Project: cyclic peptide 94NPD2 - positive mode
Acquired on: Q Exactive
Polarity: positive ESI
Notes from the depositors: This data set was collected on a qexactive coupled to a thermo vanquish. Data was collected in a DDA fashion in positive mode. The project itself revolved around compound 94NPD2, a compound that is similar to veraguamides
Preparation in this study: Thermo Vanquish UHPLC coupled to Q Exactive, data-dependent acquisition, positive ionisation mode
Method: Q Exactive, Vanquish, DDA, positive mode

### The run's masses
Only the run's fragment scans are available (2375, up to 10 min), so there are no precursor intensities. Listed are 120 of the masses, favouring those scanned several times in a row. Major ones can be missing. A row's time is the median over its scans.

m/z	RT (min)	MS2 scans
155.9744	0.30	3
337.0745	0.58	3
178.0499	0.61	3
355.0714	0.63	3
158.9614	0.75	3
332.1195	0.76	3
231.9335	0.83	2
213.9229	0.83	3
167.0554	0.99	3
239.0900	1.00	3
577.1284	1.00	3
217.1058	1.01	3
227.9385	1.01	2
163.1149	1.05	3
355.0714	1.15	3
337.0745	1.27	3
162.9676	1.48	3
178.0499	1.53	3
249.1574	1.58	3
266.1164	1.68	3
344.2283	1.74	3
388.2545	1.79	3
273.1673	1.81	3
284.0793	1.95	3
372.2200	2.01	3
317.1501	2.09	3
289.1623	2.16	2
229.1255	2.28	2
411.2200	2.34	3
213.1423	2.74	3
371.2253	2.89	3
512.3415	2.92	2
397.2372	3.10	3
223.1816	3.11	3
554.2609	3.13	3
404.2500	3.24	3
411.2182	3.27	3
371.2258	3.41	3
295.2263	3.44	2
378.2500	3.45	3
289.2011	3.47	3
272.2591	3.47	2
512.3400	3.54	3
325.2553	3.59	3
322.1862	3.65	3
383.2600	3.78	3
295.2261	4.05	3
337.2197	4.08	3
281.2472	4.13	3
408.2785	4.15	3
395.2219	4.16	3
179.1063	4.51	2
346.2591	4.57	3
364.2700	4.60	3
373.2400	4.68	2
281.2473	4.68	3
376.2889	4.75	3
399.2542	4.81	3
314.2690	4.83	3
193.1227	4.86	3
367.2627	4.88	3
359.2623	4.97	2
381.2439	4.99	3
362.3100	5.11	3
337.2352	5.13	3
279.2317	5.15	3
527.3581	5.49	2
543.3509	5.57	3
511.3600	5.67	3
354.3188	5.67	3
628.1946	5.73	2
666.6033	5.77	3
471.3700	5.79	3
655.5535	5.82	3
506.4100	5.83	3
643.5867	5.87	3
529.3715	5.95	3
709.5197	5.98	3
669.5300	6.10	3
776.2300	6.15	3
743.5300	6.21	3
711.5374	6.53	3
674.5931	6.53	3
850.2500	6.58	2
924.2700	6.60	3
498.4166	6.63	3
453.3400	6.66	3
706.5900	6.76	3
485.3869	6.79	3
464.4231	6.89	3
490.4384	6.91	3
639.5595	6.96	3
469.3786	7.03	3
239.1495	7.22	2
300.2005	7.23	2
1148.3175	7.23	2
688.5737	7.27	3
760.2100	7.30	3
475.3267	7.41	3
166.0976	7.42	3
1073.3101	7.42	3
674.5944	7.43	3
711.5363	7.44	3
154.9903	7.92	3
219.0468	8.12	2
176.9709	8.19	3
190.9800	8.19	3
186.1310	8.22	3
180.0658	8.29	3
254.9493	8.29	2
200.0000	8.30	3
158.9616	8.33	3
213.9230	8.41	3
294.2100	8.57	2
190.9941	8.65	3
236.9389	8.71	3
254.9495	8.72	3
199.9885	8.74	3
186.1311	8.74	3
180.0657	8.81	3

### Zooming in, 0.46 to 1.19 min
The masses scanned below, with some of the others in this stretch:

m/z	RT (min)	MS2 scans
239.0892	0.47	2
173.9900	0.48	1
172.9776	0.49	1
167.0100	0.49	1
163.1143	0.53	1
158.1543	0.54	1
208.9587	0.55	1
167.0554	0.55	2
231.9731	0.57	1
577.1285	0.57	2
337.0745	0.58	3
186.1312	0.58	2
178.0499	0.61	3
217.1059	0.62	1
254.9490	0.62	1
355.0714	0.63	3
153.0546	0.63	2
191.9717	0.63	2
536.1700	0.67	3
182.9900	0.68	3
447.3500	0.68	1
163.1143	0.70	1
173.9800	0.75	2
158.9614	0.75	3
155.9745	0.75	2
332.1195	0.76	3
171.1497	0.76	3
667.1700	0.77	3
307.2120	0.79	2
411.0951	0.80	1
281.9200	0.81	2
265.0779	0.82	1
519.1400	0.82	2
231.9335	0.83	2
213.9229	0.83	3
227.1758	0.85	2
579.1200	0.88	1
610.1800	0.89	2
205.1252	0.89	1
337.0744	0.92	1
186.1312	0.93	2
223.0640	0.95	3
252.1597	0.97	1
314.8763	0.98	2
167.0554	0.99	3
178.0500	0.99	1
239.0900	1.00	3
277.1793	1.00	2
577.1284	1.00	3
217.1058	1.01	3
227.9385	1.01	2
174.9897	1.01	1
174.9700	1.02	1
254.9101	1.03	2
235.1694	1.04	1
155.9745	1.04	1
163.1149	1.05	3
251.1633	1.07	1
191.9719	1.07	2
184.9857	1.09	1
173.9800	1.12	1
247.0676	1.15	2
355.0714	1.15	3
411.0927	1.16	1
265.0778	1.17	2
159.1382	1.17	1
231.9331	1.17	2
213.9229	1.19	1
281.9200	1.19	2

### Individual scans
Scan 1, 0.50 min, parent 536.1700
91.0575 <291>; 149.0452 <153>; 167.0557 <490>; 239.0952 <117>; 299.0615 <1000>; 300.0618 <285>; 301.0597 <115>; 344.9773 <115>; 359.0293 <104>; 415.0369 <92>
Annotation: Likely siloxane background ion. (p = 0.95)

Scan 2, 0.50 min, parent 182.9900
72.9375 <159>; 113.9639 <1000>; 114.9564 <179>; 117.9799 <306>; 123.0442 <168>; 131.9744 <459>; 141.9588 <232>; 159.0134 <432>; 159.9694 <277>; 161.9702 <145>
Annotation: Likely inorganic or metal-containing ion. (p = 0.80)

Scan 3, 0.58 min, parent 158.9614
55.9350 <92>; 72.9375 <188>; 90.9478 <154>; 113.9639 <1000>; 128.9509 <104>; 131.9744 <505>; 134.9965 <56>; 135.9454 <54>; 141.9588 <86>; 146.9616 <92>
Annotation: Likely salt cluster ion. (p = 0.80)

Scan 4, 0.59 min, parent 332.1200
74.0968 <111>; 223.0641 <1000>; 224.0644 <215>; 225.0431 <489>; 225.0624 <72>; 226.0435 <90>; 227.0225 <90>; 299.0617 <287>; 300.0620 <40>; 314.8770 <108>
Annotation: Likely siloxane background ion. (p = 0.95)

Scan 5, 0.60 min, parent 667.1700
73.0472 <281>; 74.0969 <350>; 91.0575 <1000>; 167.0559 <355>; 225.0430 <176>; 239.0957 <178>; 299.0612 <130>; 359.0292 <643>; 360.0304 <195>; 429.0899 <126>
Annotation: Likely siloxane background ion. (p = 0.95)

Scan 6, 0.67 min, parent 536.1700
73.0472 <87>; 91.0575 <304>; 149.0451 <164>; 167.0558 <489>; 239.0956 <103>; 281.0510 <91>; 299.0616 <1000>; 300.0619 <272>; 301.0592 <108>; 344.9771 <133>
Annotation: Likely siloxane background ion. (p = 0.95)

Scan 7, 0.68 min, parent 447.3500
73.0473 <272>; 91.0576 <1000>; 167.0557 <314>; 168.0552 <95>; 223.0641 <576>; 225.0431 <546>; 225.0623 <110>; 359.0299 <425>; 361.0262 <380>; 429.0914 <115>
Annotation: Likely siloxane background ion. (p = 0.95)

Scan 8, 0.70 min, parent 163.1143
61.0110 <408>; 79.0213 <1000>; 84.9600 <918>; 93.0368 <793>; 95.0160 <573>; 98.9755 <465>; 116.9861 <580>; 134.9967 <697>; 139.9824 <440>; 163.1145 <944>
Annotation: Tentative composition C8H19OS+. The call may need more than this one scan. Some main peaks are unassigned, so the spectrum may be mixed.

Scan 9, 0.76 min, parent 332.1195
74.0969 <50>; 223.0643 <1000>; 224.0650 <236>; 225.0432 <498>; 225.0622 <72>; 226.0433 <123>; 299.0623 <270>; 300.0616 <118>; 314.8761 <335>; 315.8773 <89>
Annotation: Likely siloxane background ion. (p = 0.95)

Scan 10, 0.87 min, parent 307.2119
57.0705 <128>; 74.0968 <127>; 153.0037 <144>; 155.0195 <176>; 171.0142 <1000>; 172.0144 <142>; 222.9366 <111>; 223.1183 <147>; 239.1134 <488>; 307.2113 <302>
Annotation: Fragments with one fitting formula: 74.0968 C4H12N+, 57.0705 C4H9+. No confident formula. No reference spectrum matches.

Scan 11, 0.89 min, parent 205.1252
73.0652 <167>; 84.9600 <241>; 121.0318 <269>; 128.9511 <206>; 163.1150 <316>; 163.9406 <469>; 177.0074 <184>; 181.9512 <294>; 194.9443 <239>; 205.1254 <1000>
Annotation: Losses from the precursor: C2H2O to 163.1150. Fragments with one fitting formula: 73.0652 C4H9O+. No confident formula. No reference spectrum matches.

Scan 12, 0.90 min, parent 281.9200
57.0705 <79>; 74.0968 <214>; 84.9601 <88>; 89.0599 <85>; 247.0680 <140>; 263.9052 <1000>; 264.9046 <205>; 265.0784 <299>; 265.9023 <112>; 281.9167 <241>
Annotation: Fragments with one fitting formula: 74.0968 C4H12N+, 57.0705 C4H9+. No confident formula. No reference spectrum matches.

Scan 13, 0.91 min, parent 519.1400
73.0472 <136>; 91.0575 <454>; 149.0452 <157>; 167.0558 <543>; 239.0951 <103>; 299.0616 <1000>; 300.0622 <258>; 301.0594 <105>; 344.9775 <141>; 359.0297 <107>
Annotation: Likely siloxane background ion. (p = 0.95)

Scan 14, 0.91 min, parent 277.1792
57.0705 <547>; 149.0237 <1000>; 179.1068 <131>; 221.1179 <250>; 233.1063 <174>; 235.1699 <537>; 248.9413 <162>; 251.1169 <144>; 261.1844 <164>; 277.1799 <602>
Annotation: Likely formula C17H24O3 ([M+H]+, ion C17H25O3+). (p = 0.81).
Peaks:
- m/z 57.0705 C4H9+
- m/z 149.0237 C8H5O3+ loss of C9H20
- m/z 179.1068 C11H15O2+ loss of C6H10O
- m/z 221.1179 C13H17O3+ loss of C4H8
- m/z 235.1699 C15H23O2+ loss of C2H2O
- m/z 277.1799 C17H25O3+ precursor

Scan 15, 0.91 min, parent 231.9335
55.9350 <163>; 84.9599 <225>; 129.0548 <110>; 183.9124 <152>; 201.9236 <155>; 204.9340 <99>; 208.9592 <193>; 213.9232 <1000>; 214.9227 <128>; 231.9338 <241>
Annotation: Losses from the precursor: H2O to 213.9232, CH2O to 201.9236. No confident formula. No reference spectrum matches.

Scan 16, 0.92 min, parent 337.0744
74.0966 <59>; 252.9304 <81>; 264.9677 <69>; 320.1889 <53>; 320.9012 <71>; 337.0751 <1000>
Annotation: Likely inorganic or metal-containing ion. (p = 0.65)

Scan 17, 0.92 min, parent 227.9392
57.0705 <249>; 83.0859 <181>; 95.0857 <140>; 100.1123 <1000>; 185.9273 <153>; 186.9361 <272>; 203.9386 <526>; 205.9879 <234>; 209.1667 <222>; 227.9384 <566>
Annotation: No confident formula. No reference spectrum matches.

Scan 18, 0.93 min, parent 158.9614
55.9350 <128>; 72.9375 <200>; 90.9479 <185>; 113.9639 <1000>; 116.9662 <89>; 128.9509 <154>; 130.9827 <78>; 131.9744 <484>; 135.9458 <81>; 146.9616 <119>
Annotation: Likely salt cluster ion. (p = 0.80)

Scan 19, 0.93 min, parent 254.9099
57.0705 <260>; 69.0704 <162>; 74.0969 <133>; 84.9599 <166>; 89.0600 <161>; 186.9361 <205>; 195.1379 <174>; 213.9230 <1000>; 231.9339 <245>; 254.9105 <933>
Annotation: No confident formula. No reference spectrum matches.

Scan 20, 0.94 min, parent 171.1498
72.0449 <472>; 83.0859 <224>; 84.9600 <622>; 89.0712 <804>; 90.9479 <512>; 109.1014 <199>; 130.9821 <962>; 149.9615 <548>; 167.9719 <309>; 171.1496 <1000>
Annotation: Tentative composition C9H19N2O+. This scan alone may not settle the call. Some main peaks are unassigned, so the spectrum may be mixed.

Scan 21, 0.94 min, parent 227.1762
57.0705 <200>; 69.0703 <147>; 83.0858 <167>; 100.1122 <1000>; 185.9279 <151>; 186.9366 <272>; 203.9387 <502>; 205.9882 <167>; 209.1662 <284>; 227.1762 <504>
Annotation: Tentative composition C12H23N2O2+. (p = 0.60).
Peaks:
- m/z 57.0705 C4H9+ loss of C8H14N2O2
- m/z 69.0703 C5H9+ loss of C7H14N2O2
- m/z 83.0858 C6H11+ loss of C6H12N2O2
- m/z 100.1122 C6H14N+ loss of C6H9NO2
- m/z 209.1662 C12H21N2O+ loss of H2O
- m/z 227.1762 C12H23N2O2+ precursor

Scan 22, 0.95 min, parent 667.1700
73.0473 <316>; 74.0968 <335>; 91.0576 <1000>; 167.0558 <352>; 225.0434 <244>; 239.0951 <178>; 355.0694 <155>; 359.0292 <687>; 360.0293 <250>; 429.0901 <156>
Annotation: Likely siloxane background ion. (p = 0.95)

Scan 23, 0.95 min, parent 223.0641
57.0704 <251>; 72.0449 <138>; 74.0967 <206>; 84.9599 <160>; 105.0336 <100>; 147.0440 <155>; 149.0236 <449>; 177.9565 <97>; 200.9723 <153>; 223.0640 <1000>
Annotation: Fragments with one fitting formula: 57.0704 C4H9+. No confident formula. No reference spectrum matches.

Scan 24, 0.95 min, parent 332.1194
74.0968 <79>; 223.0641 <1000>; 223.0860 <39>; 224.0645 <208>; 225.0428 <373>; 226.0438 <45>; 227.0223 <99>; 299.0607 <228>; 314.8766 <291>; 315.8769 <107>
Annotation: Likely siloxane background ion. (p = 0.95)

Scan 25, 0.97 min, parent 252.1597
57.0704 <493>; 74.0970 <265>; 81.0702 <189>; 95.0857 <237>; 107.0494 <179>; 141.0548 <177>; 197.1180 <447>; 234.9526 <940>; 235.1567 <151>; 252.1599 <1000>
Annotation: Likely formula C14H21NO3 ([M+H]+, ion C14H22NO3+). (p = 0.75).
Peaks:
- m/z 57.0704 C4H9+ loss of C10H13NO3
- m/z 74.0970 C4H12N+ loss of C10H10O3
- m/z 81.0702 C6H9+ loss of C8H13NO3
- m/z 95.0857 C7H11+ loss of C7H11NO3
- m/z 107.0494 C7H7O+ loss of C7H15NO2
- m/z 141.0548 C7H9O3+ loss of C7H13N
- m/z 197.1180 C11H17O3+ loss of C3H5N
- m/z 235.1567 C14H21NO2+•
- m/z 252.1599 C14H22NO3+ precursor

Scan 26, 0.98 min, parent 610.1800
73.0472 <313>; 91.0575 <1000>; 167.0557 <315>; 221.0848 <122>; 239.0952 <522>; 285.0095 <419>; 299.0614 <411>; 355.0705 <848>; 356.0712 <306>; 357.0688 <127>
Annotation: Likely siloxane background ion. (p = 0.95)

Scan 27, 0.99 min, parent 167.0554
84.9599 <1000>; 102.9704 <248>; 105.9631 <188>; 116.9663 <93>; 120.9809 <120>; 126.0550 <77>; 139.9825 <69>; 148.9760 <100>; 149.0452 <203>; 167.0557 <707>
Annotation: Tentative composition C6H7N4O2+. The call may need more than this one scan. Some main peaks are unassigned, so the spectrum may be mixed.

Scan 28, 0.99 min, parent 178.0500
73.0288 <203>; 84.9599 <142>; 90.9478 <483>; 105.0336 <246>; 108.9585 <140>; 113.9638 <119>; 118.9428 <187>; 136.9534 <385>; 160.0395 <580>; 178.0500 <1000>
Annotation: Likely formula C9H7NO3 ([M+H]+, ion C9H8NO3+).

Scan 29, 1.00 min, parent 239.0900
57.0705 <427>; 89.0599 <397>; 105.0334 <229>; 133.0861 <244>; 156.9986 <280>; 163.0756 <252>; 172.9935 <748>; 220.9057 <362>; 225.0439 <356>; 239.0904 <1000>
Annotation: Fragments with one fitting formula: 89.0599 C4H9O2+, 57.0705 C4H9+. No confident formula. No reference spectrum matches.

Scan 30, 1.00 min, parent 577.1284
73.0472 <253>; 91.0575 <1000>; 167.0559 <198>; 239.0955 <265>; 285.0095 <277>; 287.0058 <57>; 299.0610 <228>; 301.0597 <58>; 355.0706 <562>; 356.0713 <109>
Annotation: Likely siloxane background ion. (p = 0.95)

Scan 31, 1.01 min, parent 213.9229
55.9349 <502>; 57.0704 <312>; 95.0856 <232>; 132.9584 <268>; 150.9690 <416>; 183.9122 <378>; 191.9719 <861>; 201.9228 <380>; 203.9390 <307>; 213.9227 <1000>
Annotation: Losses from the precursor: CH2O to 183.9122. No confident formula. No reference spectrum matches.

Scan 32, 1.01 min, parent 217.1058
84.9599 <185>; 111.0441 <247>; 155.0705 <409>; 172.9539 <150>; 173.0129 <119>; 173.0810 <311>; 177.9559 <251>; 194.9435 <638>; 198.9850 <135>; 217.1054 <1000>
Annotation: Tentative composition C9H14N4NaO+.

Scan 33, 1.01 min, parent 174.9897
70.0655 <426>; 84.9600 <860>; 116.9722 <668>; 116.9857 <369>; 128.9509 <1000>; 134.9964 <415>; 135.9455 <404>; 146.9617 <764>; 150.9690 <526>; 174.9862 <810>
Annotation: Likely inorganic or metal-containing ion. (p = 0.65)

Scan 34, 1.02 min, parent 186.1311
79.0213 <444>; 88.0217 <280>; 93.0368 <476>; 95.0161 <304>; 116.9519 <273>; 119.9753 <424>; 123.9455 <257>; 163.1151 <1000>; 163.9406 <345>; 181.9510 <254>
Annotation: No confident formula. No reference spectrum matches.

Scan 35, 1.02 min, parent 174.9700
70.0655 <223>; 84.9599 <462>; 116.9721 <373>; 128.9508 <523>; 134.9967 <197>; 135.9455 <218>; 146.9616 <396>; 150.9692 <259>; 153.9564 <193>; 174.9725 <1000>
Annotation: Likely inorganic or metal-containing ion. (p = 0.65)

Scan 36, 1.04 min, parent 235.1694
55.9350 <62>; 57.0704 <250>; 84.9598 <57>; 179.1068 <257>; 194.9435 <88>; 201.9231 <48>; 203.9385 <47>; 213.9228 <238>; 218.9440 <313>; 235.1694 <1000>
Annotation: Likely formula C15H22O2 ([M+H]+, ion C15H23O2+).

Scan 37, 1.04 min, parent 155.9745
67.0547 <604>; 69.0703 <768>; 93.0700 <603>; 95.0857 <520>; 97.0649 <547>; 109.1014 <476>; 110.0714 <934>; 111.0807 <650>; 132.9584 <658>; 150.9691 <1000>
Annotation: No confident formula. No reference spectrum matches.

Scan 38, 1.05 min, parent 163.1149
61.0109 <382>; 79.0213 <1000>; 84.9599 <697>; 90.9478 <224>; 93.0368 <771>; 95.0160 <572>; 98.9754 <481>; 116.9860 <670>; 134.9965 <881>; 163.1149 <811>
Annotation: Tentative composition C8H19OS+. This scan alone may not settle the call. Some main peaks are unassigned, so the spectrum may be mixed.

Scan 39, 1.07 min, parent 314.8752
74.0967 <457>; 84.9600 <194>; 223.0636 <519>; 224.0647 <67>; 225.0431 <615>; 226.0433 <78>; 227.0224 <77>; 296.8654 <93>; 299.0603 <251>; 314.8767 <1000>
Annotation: Likely siloxane background ion. (p = 0.95)

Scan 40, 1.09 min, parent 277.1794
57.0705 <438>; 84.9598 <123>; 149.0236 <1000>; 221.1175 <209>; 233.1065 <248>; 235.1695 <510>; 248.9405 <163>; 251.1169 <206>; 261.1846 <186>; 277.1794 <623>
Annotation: Likely formula C17H24O3 ([M+H]+, ion C17H25O3+). (p = 0.82).
Peaks:
- m/z 57.0705 C4H9+
- m/z 149.0236 C8H5O3+ loss of C9H20
- m/z 221.1175 C13H17O3+ loss of C4H8
- m/z 235.1695 C15H23O2+ loss of C2H2O
- m/z 277.1794 C17H25O3+ precursor

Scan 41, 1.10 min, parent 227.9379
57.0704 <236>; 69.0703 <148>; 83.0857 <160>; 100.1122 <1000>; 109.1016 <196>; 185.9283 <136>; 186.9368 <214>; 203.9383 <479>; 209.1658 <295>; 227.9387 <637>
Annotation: Losses from the precursor: C2H2O to 185.9283. No confident formula. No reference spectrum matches.

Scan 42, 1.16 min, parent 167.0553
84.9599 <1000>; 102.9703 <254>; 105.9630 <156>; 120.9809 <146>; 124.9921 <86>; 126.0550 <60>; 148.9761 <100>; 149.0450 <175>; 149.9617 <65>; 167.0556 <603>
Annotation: Tentative composition C6H7N4O2+. The call may need more than this one scan. Some main peaks are unassigned, so the spectrum may be mixed.

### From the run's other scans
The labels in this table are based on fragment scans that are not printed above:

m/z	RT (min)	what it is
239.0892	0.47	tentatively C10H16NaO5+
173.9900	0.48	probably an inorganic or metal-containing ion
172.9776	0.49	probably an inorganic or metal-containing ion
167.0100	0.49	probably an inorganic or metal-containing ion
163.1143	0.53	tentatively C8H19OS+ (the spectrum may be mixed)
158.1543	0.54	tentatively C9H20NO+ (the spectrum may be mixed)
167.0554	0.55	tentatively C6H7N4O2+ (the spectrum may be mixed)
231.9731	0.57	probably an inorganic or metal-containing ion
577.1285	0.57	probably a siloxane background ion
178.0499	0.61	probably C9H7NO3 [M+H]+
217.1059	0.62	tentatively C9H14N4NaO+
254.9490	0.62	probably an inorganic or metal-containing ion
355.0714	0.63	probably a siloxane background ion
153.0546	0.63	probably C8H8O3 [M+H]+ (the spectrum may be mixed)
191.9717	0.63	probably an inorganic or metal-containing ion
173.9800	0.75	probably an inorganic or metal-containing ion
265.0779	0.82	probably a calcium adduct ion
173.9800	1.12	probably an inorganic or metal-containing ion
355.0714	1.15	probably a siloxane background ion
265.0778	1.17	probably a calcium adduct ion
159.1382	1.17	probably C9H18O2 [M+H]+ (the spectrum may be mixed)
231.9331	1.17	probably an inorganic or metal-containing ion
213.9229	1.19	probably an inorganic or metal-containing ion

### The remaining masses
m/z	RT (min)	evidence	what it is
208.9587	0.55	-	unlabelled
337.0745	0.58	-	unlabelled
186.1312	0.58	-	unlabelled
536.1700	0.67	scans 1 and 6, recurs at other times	probably a siloxane background ion (perhaps background, or a peak's tail)
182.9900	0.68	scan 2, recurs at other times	probably an inorganic or metal-containing ion (perhaps background, or a peak's tail)
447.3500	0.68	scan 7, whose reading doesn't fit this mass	unlabelled
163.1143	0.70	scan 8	tentatively C8H19OS+ (the spectrum may be mixed)
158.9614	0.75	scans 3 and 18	probably a salt cluster ion
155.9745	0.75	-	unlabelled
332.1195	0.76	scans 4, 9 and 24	probably a siloxane background ion
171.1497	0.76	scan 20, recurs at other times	tentatively C9H19N2O+ (the spectrum may be mixed) (perhaps background, or a peak's tail)
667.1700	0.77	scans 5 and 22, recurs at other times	probably a siloxane background ion (perhaps background, or a peak's tail)
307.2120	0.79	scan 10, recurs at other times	unlabelled (perhaps background, or a peak's tail)
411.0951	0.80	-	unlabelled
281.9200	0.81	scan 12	unlabelled
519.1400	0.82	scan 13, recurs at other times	probably a siloxane background ion (perhaps background, or a peak's tail)
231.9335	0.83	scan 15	unlabelled
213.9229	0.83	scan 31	unlabelled
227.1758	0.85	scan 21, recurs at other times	tentatively C12H23N2O2+ (perhaps background, or a peak's tail)
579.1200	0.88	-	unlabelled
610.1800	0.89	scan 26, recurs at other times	probably a siloxane background ion (perhaps background, or a peak's tail)
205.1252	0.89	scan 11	unlabelled
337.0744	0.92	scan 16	probably an inorganic or metal-containing ion
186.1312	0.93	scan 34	unlabelled
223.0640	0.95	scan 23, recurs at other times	unlabelled (perhaps background, or a peak's tail)
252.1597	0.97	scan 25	probably C14H21NO3 [M+H]+
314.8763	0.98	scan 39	probably a siloxane background ion
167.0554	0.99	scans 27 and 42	tentatively C6H7N4O2+ (the spectrum may be mixed)
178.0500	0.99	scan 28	probably C9H7NO3 [M+H]+
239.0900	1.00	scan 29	unlabelled
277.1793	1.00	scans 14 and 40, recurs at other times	probably C17H24O3 [M+H]+ (perhaps background, or a peak's tail)
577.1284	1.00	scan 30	probably a siloxane background ion
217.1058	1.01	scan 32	tentatively C9H14N4NaO+
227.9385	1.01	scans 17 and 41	unlabelled
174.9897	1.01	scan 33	probably an inorganic or metal-containing ion
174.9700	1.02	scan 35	probably an inorganic or metal-containing ion
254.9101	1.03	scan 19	unlabelled
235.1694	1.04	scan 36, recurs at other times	probably C15H22O2 [M+H]+ (perhaps background, or a peak's tail)
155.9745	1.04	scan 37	unlabelled
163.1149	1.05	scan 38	tentatively C8H19OS+ (the spectrum may be mixed)
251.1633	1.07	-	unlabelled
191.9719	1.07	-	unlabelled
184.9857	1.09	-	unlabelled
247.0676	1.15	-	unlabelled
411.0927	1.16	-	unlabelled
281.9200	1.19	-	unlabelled